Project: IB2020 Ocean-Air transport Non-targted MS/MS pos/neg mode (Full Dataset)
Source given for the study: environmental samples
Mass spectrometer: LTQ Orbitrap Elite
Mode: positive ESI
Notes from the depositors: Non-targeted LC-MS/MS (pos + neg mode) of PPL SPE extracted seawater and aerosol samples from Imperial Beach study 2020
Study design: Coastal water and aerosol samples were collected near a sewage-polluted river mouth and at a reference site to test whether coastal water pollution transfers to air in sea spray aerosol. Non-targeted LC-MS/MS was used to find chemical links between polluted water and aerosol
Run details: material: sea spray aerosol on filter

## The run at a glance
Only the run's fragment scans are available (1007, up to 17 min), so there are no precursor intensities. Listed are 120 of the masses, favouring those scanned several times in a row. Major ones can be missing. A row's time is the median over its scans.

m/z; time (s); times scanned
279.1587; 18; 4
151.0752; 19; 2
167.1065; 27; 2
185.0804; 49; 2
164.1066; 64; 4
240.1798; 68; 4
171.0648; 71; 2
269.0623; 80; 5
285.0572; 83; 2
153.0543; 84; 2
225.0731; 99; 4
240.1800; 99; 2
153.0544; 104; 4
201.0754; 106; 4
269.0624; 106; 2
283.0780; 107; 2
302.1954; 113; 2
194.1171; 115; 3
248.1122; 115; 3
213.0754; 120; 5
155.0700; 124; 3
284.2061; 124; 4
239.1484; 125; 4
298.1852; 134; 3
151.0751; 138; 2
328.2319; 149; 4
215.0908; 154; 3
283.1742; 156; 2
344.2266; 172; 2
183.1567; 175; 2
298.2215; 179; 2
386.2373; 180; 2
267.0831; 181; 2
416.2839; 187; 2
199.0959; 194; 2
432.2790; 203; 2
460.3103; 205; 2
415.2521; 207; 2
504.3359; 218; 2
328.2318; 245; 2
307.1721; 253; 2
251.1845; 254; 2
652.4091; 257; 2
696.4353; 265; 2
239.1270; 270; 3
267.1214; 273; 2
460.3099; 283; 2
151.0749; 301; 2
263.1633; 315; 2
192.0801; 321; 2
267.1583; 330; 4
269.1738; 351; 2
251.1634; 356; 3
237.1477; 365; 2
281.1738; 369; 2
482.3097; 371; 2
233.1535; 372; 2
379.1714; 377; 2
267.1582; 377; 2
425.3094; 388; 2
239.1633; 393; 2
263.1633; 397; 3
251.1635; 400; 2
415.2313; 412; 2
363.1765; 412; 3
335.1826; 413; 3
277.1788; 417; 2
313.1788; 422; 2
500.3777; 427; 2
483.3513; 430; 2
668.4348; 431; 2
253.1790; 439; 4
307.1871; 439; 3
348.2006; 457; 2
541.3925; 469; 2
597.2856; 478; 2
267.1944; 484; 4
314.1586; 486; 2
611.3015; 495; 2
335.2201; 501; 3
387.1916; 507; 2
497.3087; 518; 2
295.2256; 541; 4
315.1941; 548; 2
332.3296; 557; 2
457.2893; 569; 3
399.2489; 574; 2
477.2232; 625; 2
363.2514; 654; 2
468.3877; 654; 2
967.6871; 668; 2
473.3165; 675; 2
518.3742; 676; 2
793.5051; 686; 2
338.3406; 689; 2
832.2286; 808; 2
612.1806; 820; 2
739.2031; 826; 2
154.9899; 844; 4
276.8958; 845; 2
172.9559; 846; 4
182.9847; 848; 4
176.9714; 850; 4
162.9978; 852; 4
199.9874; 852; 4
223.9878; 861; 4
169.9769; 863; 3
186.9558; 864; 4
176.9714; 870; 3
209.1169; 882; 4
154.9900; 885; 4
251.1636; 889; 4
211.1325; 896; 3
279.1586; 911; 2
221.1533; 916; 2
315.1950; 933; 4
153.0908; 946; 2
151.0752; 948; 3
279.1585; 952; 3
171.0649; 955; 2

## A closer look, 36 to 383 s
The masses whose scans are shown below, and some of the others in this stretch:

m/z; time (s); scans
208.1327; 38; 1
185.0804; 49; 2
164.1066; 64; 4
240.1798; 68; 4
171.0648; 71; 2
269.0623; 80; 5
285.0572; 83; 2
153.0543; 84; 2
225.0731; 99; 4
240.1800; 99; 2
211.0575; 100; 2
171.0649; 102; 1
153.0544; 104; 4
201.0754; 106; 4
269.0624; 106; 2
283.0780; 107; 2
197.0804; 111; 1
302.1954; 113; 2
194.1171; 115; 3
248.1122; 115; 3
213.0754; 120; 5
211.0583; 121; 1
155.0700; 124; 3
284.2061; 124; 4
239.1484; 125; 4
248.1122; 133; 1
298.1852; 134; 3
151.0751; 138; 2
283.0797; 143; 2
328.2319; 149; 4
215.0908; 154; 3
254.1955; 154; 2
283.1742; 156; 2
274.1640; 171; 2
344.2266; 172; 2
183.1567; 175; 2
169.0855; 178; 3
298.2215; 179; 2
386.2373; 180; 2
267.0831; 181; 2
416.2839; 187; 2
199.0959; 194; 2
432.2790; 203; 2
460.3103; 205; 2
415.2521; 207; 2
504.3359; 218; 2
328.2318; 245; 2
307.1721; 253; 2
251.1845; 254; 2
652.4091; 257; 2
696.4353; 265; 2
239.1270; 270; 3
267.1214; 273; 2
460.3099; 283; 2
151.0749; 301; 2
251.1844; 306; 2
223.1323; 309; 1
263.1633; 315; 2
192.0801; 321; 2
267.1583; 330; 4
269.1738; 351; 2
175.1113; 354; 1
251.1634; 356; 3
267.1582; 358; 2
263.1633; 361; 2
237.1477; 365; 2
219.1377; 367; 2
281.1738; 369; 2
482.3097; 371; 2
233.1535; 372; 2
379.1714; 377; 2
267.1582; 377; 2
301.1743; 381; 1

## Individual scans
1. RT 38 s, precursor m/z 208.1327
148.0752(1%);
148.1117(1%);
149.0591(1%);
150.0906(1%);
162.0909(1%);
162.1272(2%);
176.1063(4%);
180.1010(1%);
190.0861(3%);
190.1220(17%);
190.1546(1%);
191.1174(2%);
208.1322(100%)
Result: The ion is C12H18NO2+. (p = 1.00).
Peak assignments:
m/z 148.0752 C9H10NO+ (C3H8O lost)
m/z 148.1117 C10H14N+ (C2H4O2 lost)
m/z 149.0591 C9H9O2+ (C3H9N lost)
m/z 150.0906 C9H12NO+ (C3H6O lost)
m/z 162.0909 C10H12NO+ (C2H6O lost)
m/z 162.1272 C11H16N+ (CH2O2 lost)
m/z 176.1063 C11H14NO+ (CH4O lost)
m/z 180.1010 C10H14NO2+ (C2H4 lost)
m/z 190.1220 C12H16NO+ (H2O lost)
m/z 208.1322 C12H18NO2+ (precursor)

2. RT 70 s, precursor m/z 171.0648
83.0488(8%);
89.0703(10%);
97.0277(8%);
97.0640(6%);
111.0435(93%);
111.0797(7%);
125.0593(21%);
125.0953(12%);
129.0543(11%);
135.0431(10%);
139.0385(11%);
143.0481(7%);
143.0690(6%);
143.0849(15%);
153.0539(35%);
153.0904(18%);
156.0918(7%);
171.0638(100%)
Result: Ion C8H11O4+, likely [M+H]+ of C8H10O4; structure open. (p = 0.84).
Peak assignments:
m/z 83.0488 C5H7O+ (C3H4O3 lost)
m/z 97.0277 C5H5O2+ (C3H6O2 lost)
m/z 97.0640 C6H9O+ (C2H2O3 lost)
m/z 111.0435 C6H7O2+ (C2H4O2 lost)
m/z 125.0593 C7H9O2+ (CH2O2 lost)
m/z 129.0543 C6H9O3+ (C2H2O lost)
m/z 135.0431 C8H7O2+ (2 H2O lost)
m/z 139.0385 C7H7O3+ (CH4O lost)
m/z 143.0690 C7H11O3+ (CO lost)
m/z 153.0539 C8H9O3+ (H2O lost)
m/z 171.0638 C8H11O4+ (precursor)

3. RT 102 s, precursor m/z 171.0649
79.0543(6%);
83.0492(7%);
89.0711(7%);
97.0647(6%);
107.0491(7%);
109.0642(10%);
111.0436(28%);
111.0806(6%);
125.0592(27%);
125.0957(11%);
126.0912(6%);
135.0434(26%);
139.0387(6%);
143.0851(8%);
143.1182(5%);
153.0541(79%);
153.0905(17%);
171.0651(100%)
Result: Ion C8H11O4+, likely [M+H]+ of C8H10O4; structure open. (p = 0.82).
Peak assignments:
m/z 79.0543 C6H7+ (C2H4O4 lost)
m/z 83.0492 C5H7O+ (C3H4O3 lost)
m/z 97.0647 C6H9O+ (C2H2O3 lost)
m/z 107.0491 C7H7O+ (CH2O2 + H2O lost)
m/z 109.0642 C7H9O+ (CH2O3 lost)
m/z 111.0436 C6H7O2+ (C2H4O2 lost)
m/z 125.0592 C7H9O2+ (CH2O2 lost)
m/z 135.0434 C8H7O2+ (2 H2O lost)
m/z 139.0387 C7H7O3+ (CH4O lost)
m/z 153.0541 C8H9O3+ (H2O lost)
m/z 171.0651 C8H11O4+ (precursor)

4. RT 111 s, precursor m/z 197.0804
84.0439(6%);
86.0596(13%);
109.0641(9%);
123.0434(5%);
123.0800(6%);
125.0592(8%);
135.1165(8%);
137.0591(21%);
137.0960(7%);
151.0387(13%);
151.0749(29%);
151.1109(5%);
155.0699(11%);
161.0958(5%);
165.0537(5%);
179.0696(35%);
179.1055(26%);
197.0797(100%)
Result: Ion C10H13O4+, likely [M+H]+ of C10H12O4; structure open. (p = 0.72).
Peak assignments:
m/z 109.0641 C7H9O+ (C3H4O3 lost)
m/z 123.0434 C7H7O2+ (C3H6O2 lost)
m/z 123.0800 C8H11O+ (C2H2O3 lost)
m/z 125.0592 C7H9O2+ (C3H4O2 lost)
m/z 137.0591 C8H9O2+ (C2H4O2 lost)
m/z 151.0387 C8H7O3+ (C2H6O lost)
m/z 151.0749 C9H11O2+ (CH2O2 lost)
m/z 155.0699 C8H11O3+ (C2H2O lost)
m/z 165.0537 C9H9O3+ (CH4O lost)
m/z 179.0696 C10H11O3+ (H2O lost)
m/z 197.0797 C10H13O4+ (precursor)

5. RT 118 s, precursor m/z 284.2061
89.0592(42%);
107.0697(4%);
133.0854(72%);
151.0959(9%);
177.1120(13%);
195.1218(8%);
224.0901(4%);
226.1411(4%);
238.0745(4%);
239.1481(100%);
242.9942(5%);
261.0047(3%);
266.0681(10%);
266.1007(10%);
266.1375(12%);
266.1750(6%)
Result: Ion C12H30NO6+, likely [M+NH4]+ of C12H26O6; structure open. (p = 0.89). Class: Organooxygen compounds.
Structure candidates for C12H26O6 [M+NH4]+, most likely first:
50% 3,6,9,12,15-Pentaoxaheptadecan-1-ol, CCOCCOCCOCCOCCOCCO
50% not listed
Peak assignments:
m/z 89.0592 C4H9O2+
m/z 133.0854 C6H13O3+
m/z 151.0959 C6H15O4+
m/z 195.1218 C8H19O5+ (C4H11NO lost)
m/z 239.1481 C10H23O6+ (C2H7N lost)

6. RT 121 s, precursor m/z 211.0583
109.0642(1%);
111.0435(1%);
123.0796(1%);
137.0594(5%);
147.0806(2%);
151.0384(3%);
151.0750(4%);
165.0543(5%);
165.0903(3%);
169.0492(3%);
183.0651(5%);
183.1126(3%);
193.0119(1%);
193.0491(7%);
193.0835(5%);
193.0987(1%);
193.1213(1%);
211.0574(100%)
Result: Losses from the precursor: C2H4O2 to 151.0384. Small ions: 169.0492 C8H9O4+, 151.0750 C9H11O2+, 137.0594 C8H9O2+, 123.0796 C8H11O+, 111.0435 C6H7O2+, 109.0642 C7H9O+.

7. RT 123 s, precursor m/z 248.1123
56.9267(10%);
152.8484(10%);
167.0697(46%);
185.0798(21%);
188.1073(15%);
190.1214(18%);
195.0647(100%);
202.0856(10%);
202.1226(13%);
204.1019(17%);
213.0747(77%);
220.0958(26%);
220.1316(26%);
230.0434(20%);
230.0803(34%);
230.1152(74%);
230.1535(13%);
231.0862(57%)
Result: Best ion formula, uncertain: C10H18NO6+. A better scan would help confirm this. (p = 0.85).
Peak assignments:
m/z 167.0697 C9H11O3+
m/z 185.0798 C9H13O4+ (CH5NO2 lost)
m/z 195.0647 C10H11O4+ (2 H2O + NH3 lost)
m/z 213.0747 C10H13O5+ (H2O + NH3 lost)
m/z 231.0862 C10H15O6+ (NH3 lost)

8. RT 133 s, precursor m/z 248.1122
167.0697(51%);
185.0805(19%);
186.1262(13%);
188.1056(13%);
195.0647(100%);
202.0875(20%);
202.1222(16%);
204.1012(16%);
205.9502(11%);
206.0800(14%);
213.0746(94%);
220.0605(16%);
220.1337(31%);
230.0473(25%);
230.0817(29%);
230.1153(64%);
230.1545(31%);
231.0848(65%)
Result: Best ion formula, uncertain: C10H18NO6+. A better scan would help confirm this. (p = 0.85).
Peak assignments:
m/z 167.0697 C9H11O3+
m/z 185.0805 C9H13O4+ (CH5NO2 lost)
m/z 195.0647 C10H11O4+ (2 H2O + NH3 lost)
m/z 213.0746 C10H13O5+ (H2O + NH3 lost)
m/z 231.0848 C10H15O6+ (NH3 lost)

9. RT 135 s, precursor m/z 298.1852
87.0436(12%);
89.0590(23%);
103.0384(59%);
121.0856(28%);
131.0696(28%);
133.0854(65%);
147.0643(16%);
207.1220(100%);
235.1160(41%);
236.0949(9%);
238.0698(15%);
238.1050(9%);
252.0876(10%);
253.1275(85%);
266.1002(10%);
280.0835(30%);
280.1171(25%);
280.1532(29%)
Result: Ion C12H28NO7+, likely [M+NH4]+ of C12H24O7; structure open. (p = 0.77).
Structure candidates for C12H24O7 [M+NH4]+, most likely first:
26% CCOC(=O)COCCOCCOCCOCCO
74% not listed
Peak assignments:
m/z 87.0436 C4H7O2+
m/z 89.0590 C4H9O2+
m/z 103.0384 C4H7O3+
m/z 121.0856 C5H13O3+
m/z 131.0696 C6H11O3+
m/z 133.0854 C6H13O3+
m/z 147.0643 C6H11O4+
m/z 207.1220 C9H19O5+ (C3H9NO2 lost)
m/z 235.1160 C10H19O6+
m/z 253.1275 C10H21O7+ (C2H7N lost)

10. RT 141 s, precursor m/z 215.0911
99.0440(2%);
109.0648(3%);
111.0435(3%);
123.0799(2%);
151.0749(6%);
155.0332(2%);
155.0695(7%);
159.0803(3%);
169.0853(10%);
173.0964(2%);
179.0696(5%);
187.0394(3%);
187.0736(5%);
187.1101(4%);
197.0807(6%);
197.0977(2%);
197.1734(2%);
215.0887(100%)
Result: Losses from the precursor: H2O to 197.0807, CH2O2 to 169.0853, C2H4O2 to 155.0695, CH2O2 + H2O to 151.0749. Candidate ion formulas, none certain: C10H15O5+ 0.80. Top candidate: [M+H]+ of C10H14O5. Under C10H15O5+: peaks explained: 197.0807 C10H13O4+, 179.0696 C10H11O3+, 169.0853 C9H13O3+, 155.0695 C8H11O3+, 155.0332 C7H7O4+, 151.0749 C9H11O2+, 123.0799 C8H11O+, 111.0435 C6H7O2+, 109.0648 C7H9O+, 99.0440 C5H7O2+.

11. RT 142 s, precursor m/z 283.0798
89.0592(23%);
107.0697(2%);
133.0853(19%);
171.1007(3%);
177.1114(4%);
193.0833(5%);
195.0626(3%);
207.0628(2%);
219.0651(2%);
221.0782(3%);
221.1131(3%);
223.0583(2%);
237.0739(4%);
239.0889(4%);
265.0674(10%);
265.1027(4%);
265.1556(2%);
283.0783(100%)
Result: Losses from the precursor: CO2 to 239.0889, CH2O2 to 237.0739. Small ions: 171.1007 C9H15O3+, 133.0853 C6H13O3+, 107.0697 C4H11O3+, 89.0592 C4H9O2+. Commonly read as 133.0853 (polyethylene glycol unit), 89.0592 (polyethylene glycol unit), though other structures fit.

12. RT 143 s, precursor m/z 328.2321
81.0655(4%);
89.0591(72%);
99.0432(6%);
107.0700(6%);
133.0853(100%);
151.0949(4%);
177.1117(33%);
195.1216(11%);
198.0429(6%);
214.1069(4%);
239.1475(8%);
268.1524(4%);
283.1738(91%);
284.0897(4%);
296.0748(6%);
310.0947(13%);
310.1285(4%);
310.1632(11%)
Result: [M+NH4]+ of C14H30O7; best candidate, uncertain: CCOCCOCCOCCOCCOCCOCCO. (p = 0.61).
Structure candidates for C14H30O7 [M+NH4]+, most likely first:
61% CCOCCOCCOCCOCCOCCOCCO
39% not listed
Peak assignments:
m/z 89.0591 C4H9O2+
m/z 99.0432 C5H7O2+
m/z 107.0700 C4H11O3+
m/z 133.0853 C6H13O3+
m/z 177.1117 C8H17O4+
m/z 195.1216 C8H19O5+
m/z 239.1475 C10H23O6+ (C4H11NO lost)
m/z 283.1738 C12H27O7+ (C2H7N lost)

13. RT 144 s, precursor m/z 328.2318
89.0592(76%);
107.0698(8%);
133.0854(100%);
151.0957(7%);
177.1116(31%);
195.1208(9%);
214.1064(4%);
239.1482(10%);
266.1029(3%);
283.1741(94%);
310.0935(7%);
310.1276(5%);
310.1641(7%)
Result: [M+NH4]+ of C14H30O7; best candidate, uncertain: CCOCCOCCOCCOCCOCCOCCO. (p = 0.61). Class: Organooxygen compounds.
Structure candidates for C14H30O7 [M+NH4]+, most likely first:
61% CCOCCOCCOCCOCCOCCOCCO
39% not listed
Peak assignments:
m/z 89.0592 C4H9O2+
m/z 107.0698 C4H11O3+
m/z 133.0854 C6H13O3+
m/z 151.0957 C6H15O4+
m/z 177.1116 C8H17O4+
m/z 239.1482 C10H23O6+ (C4H11NO lost)
m/z 283.1741 C12H27O7+ (C2H7N lost)

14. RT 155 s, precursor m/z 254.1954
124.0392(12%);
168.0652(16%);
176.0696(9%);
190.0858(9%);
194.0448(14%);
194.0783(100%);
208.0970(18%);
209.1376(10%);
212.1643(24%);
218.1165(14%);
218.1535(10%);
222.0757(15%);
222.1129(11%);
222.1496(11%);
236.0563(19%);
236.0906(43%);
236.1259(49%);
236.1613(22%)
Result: Best ion formula, uncertain: C11H28NO5+. A better scan would help confirm this.

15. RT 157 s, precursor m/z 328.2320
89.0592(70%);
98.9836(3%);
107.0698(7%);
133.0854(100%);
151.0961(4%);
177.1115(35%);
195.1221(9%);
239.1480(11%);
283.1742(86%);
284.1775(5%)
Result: [M+NH4]+ of C14H30O7; best candidate, uncertain: CCOCCOCCOCCOCCOCCOCCO. (p = 0.62). Class: Organooxygen compounds.
Structure candidates for C14H30O7 [M+NH4]+, most likely first:
62% CCOCCOCCOCCOCCOCCOCCO
38% not listed
Peak assignments:
m/z 89.0592 C4H9O2+
m/z 107.0698 C4H11O3+
m/z 133.0854 C6H13O3+
m/z 151.0961 C6H15O4+
m/z 177.1115 C8H17O4+
m/z 195.1221 C8H19O5+
m/z 239.1480 C10H23O6+ (C4H11NO lost)
m/z 283.1742 C12H27O7+ (C2H7N lost)

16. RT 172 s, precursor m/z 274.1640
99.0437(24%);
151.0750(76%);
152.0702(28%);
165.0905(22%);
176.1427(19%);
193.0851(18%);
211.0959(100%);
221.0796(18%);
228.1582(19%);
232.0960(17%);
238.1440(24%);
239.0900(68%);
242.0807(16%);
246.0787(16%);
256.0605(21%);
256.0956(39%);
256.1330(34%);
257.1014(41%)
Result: Best ion formula, uncertain: C13H24NO5+. This spectrum alone may not be enough to confirm it.

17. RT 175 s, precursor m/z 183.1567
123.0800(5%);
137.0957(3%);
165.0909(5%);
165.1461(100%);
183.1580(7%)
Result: Losses from the precursor: H2O to 165.1461.

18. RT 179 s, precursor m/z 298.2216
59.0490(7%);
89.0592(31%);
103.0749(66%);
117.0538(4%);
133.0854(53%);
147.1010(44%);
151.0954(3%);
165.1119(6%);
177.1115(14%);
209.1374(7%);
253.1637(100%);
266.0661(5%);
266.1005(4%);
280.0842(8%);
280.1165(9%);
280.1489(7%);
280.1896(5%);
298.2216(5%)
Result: Ion C13H32NO6+, likely [M+NH4]+ of C13H28O6; structure open. (p = 0.89). Class: Organooxygen compounds.
Peak assignments:
m/z 59.0490 C3H7O+
m/z 89.0592 C4H9O2+
m/z 103.0749 C5H11O2+
m/z 117.0538 C5H9O3+
m/z 133.0854 C6H13O3+
m/z 147.1010 C7H15O3+
m/z 165.1119 C7H17O4+
m/z 209.1374 C9H21O5+ (C4H11NO lost)
m/z 253.1637 C11H25O6+ (C2H7N lost)
m/z 298.2216 C13H32NO6+ (precursor)

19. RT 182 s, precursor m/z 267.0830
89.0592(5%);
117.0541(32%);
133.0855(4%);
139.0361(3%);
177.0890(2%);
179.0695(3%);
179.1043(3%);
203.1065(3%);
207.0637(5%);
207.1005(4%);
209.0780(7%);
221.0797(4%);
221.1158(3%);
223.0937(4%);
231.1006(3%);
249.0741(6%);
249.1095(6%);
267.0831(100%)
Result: Ion C11H16NaO6+, likely [M+Na]+ of C11H16O6; structure open. (p = 0.98).
Peak assignments:
m/z 89.0592 C4H9O2+
m/z 117.0541 C5H9O3+
m/z 133.0855 C6H13O3+
m/z 139.0361 C5H8NaO3+
m/z 179.0695 C10H11O3+
m/z 179.1043 C9H16NaO2+ (C2O4 lost)
m/z 207.0637 C11H11O4+
m/z 209.0780 C9H14NaO4+ (C2H2O2 lost)
m/z 223.0937 C10H16NaO4+ (CO2 lost)
m/z 267.0831 C11H16NaO6+ (precursor)

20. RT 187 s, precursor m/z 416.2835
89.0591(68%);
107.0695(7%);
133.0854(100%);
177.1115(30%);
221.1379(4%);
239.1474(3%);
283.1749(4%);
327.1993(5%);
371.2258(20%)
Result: Ion C18H42NO9+, likely [M+NH4]+ of C18H38O9; structure open. (p = 0.84). Class: Organooxygen compounds.
Structure candidates for C18H38O9 [M+NH4]+, most likely first:
41% 3,6,9,12,15,18,21,24-octaoxahexacosan-1-ol, CCOCCOCCOCCOCCOCCOCCOCCOCCO
59% not listed
Peak assignments:
m/z 89.0591 C4H9O2+
m/z 107.0695 C4H11O3+
m/z 133.0854 C6H13O3+
m/z 177.1115 C8H17O4+
m/z 327.1993 C14H31O8+ (C4H11NO lost)
m/z 371.2258 C16H35O9+ (C2H7N lost)

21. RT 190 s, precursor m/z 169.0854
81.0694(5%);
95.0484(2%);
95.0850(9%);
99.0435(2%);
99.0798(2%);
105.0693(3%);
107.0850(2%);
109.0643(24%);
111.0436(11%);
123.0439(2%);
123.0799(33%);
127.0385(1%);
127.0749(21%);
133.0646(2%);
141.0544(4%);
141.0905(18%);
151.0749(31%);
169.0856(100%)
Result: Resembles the [M+H-H2O]+ spectrum of 3,4-dihydroxyphenylglycol (OCC(O)c1ccc(O)c(O)c1, m/z 153.0546); the precursor differs by +CH4. That gives C9H13O3+. Treat the relationship as a lead only.
Peak assignments:
m/z 81.0694 C6H9+ (C3H4O3 lost)
m/z 95.0484 C6H7O+ (C3H6O2 lost)
m/z 95.0850 C7H11+ (C2H2O3 lost)
m/z 99.0798 C6H11O+ (C3H2O2 lost)
m/z 107.0850 C8H11+ (CH2O3 lost)
m/z 109.0643 C7H9O+ (C2H4O2 lost)
m/z 111.0436 C6H7O2+ (C3H6O lost)
m/z 123.0439 C7H7O2+ (C2H6O lost)
m/z 123.0799 C8H11O+ (CH2O2 lost)
m/z 127.0749 C7H11O2+ (C2H2O lost)
m/z 141.0905 C8H13O2+ (CO lost)
m/z 151.0749 C9H11O2+ (H2O lost)
m/z 169.0856 C9H13O3+ (precursor)

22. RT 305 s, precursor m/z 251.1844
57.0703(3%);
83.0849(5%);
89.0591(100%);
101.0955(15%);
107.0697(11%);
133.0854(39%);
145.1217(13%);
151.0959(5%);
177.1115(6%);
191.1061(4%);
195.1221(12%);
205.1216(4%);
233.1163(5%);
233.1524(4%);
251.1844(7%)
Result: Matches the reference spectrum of Tetraethyleneglycol monobutyl ether. Formula C12H26O5, ion [M+H]+, structure CCCCOCCOCCOCCOCCO.
Peak assignments:
m/z 57.0703 C4H9+ (piece *CCCC)
m/z 83.0849 C6H11+
m/z 89.0591 C4H9O2+ (piece *CCOCCO)
m/z 101.0955 C6H13O+ (piece *CCOCCCC)
m/z 107.0697 C4H11O3+ (piece *OCCOCCO)
m/z 133.0854 C6H13O3+ (piece *CCOCCOCCO)
m/z 145.1217 C8H17O2+ (piece *CCOCCOCCCC)
m/z 151.0959 C6H15O4+ (piece *OCCOCCOCCO)
m/z 177.1115 C8H17O4+ (piece *CCOCCOCCOCCO)
m/z 195.1221 C8H19O5+ (piece *OCCOCCOCCOCCO)
m/z 251.1844 C12H27O5+ (precursor)

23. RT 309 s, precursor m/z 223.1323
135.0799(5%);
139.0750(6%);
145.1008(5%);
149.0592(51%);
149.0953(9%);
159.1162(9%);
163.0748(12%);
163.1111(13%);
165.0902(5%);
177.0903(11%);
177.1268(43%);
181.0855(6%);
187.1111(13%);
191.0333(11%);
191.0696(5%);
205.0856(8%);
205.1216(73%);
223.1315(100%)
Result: The ion is C13H19O3+. (p = 1.00).
Peak assignments:
m/z 135.0799 C9H11O+ (C4H8O2 lost)
m/z 139.0750 C8H11O2+ (C5H8O lost)
m/z 145.1008 C11H13+ (C2H6O3 lost)
m/z 149.0592 C9H9O2+ (C4H10O lost)
m/z 149.0953 C10H13O+ (C3H6O2 lost)
m/z 159.1162 C12H15+ (CH2O2 + H2O lost)
m/z 163.0748 C10H11O2+ (C3H8O lost)
m/z 163.1111 C11H15O+ (C2H4O2 lost)
m/z 165.0902 C10H13O2+ (C3H6O lost)
m/z 177.0903 C11H13O2+ (C2H6O lost)
m/z 177.1268 C12H17O+ (CH2O2 lost)
m/z 181.0855 C10H13O3+ (C3H6 lost)
m/z 187.1111 C13H15O+ (2 H2O lost)
m/z 205.1216 C13H17O2+ (H2O lost)
m/z 223.1315 C13H19O3+ (precursor)

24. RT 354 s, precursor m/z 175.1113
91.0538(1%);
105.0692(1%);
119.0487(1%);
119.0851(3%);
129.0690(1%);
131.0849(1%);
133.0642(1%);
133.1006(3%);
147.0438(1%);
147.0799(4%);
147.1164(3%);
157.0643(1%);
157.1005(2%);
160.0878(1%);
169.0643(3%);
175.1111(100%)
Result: The ion is C12H15O+. (p = 1.00).
Peak assignments:
m/z 91.0538 C7H7+ (C5H8O lost)
m/z 105.0692 C8H9+ (C4H6O lost)
m/z 119.0487 C8H7O+ (C4H8 lost)
m/z 119.0851 C9H11+ (C3H4O lost)
m/z 129.0690 C10H9+ (C2H6O lost)
m/z 131.0849 C10H11+ (C2H4O lost)
m/z 133.0642 C9H9O+ (C3H6 lost)
m/z 133.1006 C10H13+ (C2H2O lost)
m/z 147.0799 C10H11O+ (C2H4 lost)
m/z 147.1164 C11H15+ (CO lost)
m/z 157.1005 C12H13+ (H2O lost)
m/z 160.0878 C11H12O+•
m/z 175.1111 C12H15O+ (precursor)

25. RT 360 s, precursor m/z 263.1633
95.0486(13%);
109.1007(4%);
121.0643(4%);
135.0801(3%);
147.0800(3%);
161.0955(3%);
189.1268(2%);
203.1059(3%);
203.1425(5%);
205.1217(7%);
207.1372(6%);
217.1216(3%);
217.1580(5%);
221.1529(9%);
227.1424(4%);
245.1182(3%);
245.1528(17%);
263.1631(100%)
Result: The ion is C16H23O3+. (p = 1.00).
Peak assignments:
m/z 95.0486 C6H7O+
m/z 109.1007 C8H13+
m/z 121.0643 C8H9O+
m/z 135.0801 C9H11O+
m/z 147.0800 C10H11O+
m/z 161.0955 C11H13O+
m/z 189.1268 C13H17O+ (C3H6O2 lost)
m/z 203.1059 C13H15O2+ (C3H8O lost)
m/z 203.1425 C14H19O+ (C2H4O2 lost)
m/z 205.1217 C13H17O2+ (C3H6O lost)
m/z 207.1372 C13H19O2+ (C3H4O lost)
m/z 217.1216 C14H17O2+ (C2H6O lost)
m/z 217.1580 C15H21O+ (CH2O2 lost)
m/z 221.1529 C14H21O2+ (C2H2O lost)
m/z 227.1424 C16H19O+ (2 H2O lost)
m/z 245.1528 C16H21O2+ (H2O lost)
m/z 263.1631 C16H23O3+ (precursor)

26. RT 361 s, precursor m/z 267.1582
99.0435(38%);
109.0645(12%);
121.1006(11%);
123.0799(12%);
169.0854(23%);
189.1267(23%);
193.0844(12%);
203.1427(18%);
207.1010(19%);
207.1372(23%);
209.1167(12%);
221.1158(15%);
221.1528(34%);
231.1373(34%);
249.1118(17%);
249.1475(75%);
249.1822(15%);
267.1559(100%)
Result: The ion is C15H23O4+. (p = 1.00).
Peak assignments:
m/z 99.0435 C5H7O2+
m/z 109.0645 C7H9O+
m/z 121.1006 C9H13+
m/z 123.0799 C8H11O+
m/z 169.0854 C9H13O3+ (C6H10O lost)
m/z 189.1267 C13H17O+ (C2H6O3 lost)
m/z 193.0844 C11H13O3+ (C4H10O lost)
m/z 203.1427 C14H19O+ (CH2O2 + H2O lost)
m/z 207.1010 C12H15O3+ (C3H8O lost)
m/z 207.1372 C13H19O2+ (C2H4O2 lost)
m/z 209.1167 C12H17O3+ (C3H6O lost)
m/z 221.1158 C13H17O3+ (C2H6O lost)
m/z 221.1528 C14H21O2+ (CH2O2 lost)
m/z 231.1373 C15H19O2+ (2 H2O lost)
m/z 249.1475 C15H21O3+ (H2O lost)
m/z 267.1559 C15H23O4+ (precursor)

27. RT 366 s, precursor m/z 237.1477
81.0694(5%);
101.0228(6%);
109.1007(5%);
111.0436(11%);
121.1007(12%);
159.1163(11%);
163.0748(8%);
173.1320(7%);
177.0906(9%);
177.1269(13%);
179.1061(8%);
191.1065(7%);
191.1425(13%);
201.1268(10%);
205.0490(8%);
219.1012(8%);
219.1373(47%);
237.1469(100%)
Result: The ion is C14H21O3+. (p = 1.00).
Peak assignments:
m/z 81.0694 C6H9+
m/z 101.0228 C4H5O3+
m/z 109.1007 C8H13+
m/z 111.0436 C6H7O2+
m/z 121.1007 C9H13+
m/z 159.1163 C12H15+ (C2H6O3 lost)
m/z 163.0748 C10H11O2+ (C4H10O lost)
m/z 173.1320 C13H17+ (CH2O2 + H2O lost)
m/z 177.0906 C11H13O2+ (C3H8O lost)
m/z 177.1269 C12H17O+ (C2H4O2 lost)
m/z 179.1061 C11H15O2+ (C3H6O lost)
m/z 191.1065 C12H15O2+ (C2H6O lost)
m/z 191.1425 C13H19O+ (CH2O2 lost)
m/z 201.1268 C14H17O+ (2 H2O lost)
m/z 219.1373 C14H19O2+ (H2O lost)
m/z 237.1469 C14H21O3+ (precursor)

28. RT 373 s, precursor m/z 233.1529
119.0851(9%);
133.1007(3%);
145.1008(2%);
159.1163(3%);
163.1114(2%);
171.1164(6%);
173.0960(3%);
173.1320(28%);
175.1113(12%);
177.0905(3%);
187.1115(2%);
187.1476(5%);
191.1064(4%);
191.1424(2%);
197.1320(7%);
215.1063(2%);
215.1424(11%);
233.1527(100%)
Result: The ion is C15H21O2+. (p = 1.00).
Peak assignments:
m/z 119.0851 C9H11+
m/z 133.1007 C10H13+
m/z 145.1008 C11H13+ (C4H8O2 lost)
m/z 159.1163 C12H15+ (C3H6O2 lost)
m/z 163.1114 C11H15O+ (C4H6O lost)
m/z 171.1164 C13H15+ (C2H6O2 lost)
m/z 173.0960 C12H13O+ (C3H8O lost)
m/z 173.1320 C13H17+ (C2H4O2 lost)
m/z 175.1113 C12H15O+ (C3H6O lost)
m/z 177.0905 C11H13O2+ (C4H8 lost)
m/z 187.1115 C13H15O+ (C2H6O lost)
m/z 187.1476 C14H19+ (CH2O2 lost)
m/z 191.1064 C12H15O2+ (C3H6 lost)
m/z 191.1424 C13H19O+ (C2H2O lost)
m/z 197.1320 C15H17+ (2 H2O lost)
m/z 215.1424 C15H19O+ (H2O lost)
m/z 233.1527 C15H21O2+ (precursor)

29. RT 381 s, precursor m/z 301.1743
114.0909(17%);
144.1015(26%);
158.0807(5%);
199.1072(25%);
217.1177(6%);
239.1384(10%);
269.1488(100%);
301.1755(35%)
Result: The ion is C14H25N2O5+. (p = 0.99).
Peak assignments:
m/z 114.0909 C6H12NO+
m/z 144.1015 C7H14NO2+
m/z 158.0807 C7H12NO3+
m/z 199.1072 C9H15N2O3+
m/z 217.1177 C9H17N2O4+ (C5H8O lost)
m/z 239.1384 C12H19N2O3+ (C2H6O2 lost)
m/z 269.1488 C13H21N2O4+ (CH4O lost)
m/z 301.1755 C14H25N2O5+ (precursor)

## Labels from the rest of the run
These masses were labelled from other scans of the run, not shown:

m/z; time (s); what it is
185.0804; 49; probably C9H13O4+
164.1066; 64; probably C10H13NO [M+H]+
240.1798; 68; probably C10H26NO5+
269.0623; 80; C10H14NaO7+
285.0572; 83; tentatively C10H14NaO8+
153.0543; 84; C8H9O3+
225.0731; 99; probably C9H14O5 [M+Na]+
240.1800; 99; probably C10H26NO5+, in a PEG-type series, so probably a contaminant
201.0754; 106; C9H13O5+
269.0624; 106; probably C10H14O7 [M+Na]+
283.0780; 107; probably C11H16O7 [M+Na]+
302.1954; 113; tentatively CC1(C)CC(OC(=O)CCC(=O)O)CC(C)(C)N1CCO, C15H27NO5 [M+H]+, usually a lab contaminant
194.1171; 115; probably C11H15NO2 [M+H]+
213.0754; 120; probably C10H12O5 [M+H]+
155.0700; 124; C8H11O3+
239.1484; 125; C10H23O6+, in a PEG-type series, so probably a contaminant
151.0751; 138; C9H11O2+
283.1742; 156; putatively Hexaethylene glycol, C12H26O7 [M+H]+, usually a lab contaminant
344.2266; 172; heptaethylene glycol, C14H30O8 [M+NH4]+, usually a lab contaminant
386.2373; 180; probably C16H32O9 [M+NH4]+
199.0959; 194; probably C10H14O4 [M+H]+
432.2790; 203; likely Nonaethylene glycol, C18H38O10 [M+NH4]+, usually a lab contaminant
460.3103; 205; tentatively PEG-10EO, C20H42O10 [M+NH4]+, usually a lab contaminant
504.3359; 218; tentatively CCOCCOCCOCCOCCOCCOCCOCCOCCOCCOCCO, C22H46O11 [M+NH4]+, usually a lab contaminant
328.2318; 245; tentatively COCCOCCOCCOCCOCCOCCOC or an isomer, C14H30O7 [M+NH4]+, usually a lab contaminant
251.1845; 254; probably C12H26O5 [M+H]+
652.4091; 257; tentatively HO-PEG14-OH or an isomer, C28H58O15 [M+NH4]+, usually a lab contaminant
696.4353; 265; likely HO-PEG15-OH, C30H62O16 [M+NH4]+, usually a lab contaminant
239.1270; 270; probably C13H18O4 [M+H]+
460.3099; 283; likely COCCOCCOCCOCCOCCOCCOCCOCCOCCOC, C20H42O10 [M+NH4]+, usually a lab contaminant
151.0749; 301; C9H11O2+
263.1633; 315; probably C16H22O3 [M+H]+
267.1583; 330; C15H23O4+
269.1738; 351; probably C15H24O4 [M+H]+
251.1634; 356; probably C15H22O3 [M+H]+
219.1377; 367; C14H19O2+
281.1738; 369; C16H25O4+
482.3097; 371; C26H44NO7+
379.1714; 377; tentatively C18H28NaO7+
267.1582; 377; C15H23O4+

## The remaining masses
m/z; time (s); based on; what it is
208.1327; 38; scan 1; C12H18NO2+
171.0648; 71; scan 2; probably C8H10O4 [M+H]+
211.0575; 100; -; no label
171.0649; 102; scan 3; probably C8H10O4 [M+H]+
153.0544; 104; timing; probably [M+H-H2O]+ of the molecule that gives 171.0649 (C8H10O4)
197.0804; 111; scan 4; probably C10H12O4 [M+H]+
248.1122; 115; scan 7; tentatively C10H18NO6+
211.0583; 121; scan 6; no label
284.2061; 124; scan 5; probably C12H26O6 [M+NH4]+, in a PEG-type series, so probably a contaminant
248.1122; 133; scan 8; tentatively C10H18NO6+
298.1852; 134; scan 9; probably C12H24O7 [M+NH4]+
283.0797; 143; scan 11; no label
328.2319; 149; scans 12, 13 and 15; tentatively CCOCCOCCOCCOCCOCCOCCO, C14H30O7 [M+NH4]+, usually a lab contaminant
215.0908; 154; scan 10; no label
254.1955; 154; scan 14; tentatively C11H28NO5+
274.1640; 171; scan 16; tentatively C13H24NO5+
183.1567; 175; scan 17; no label
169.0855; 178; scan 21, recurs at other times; C9H13O3+ (perhaps background, or a peak's tail)
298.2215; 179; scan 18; probably C13H28O6 [M+NH4]+
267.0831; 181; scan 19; probably C11H16O6 [M+Na]+
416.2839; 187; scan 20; probably C18H38O9 [M+NH4]+, in a PEG-type series, so probably a contaminant
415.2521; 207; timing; probably [M+H]+ of the molecule that gives 432.2790 (likely Nonaethylene glycol), usually a lab contaminant
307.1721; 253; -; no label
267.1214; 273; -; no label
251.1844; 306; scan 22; putatively Tetraethyleneglycol monobutyl ether, C12H26O5 [M+H]+, usually a lab contaminant
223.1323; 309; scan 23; C13H19O3+
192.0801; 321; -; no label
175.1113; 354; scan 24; C12H15O+
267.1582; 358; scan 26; C15H23O4+
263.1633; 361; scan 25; C16H23O3+
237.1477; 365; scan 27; C14H21O3+
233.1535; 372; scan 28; C15H21O2+
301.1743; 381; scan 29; C14H25N2O5+

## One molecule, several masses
- At 102 s, 2 masses probably come from one molecule, C8H10O4: 171.0649 [M+H]+ and 153.0544 [M+H-H2O]+.
- At 203 s, 2 masses probably come from one molecule, likely Nonaethylene glycol (C18H38O10), usually a lab contaminant: 432.2790 [M+NH4]+ and 415.2521 [M+H]+.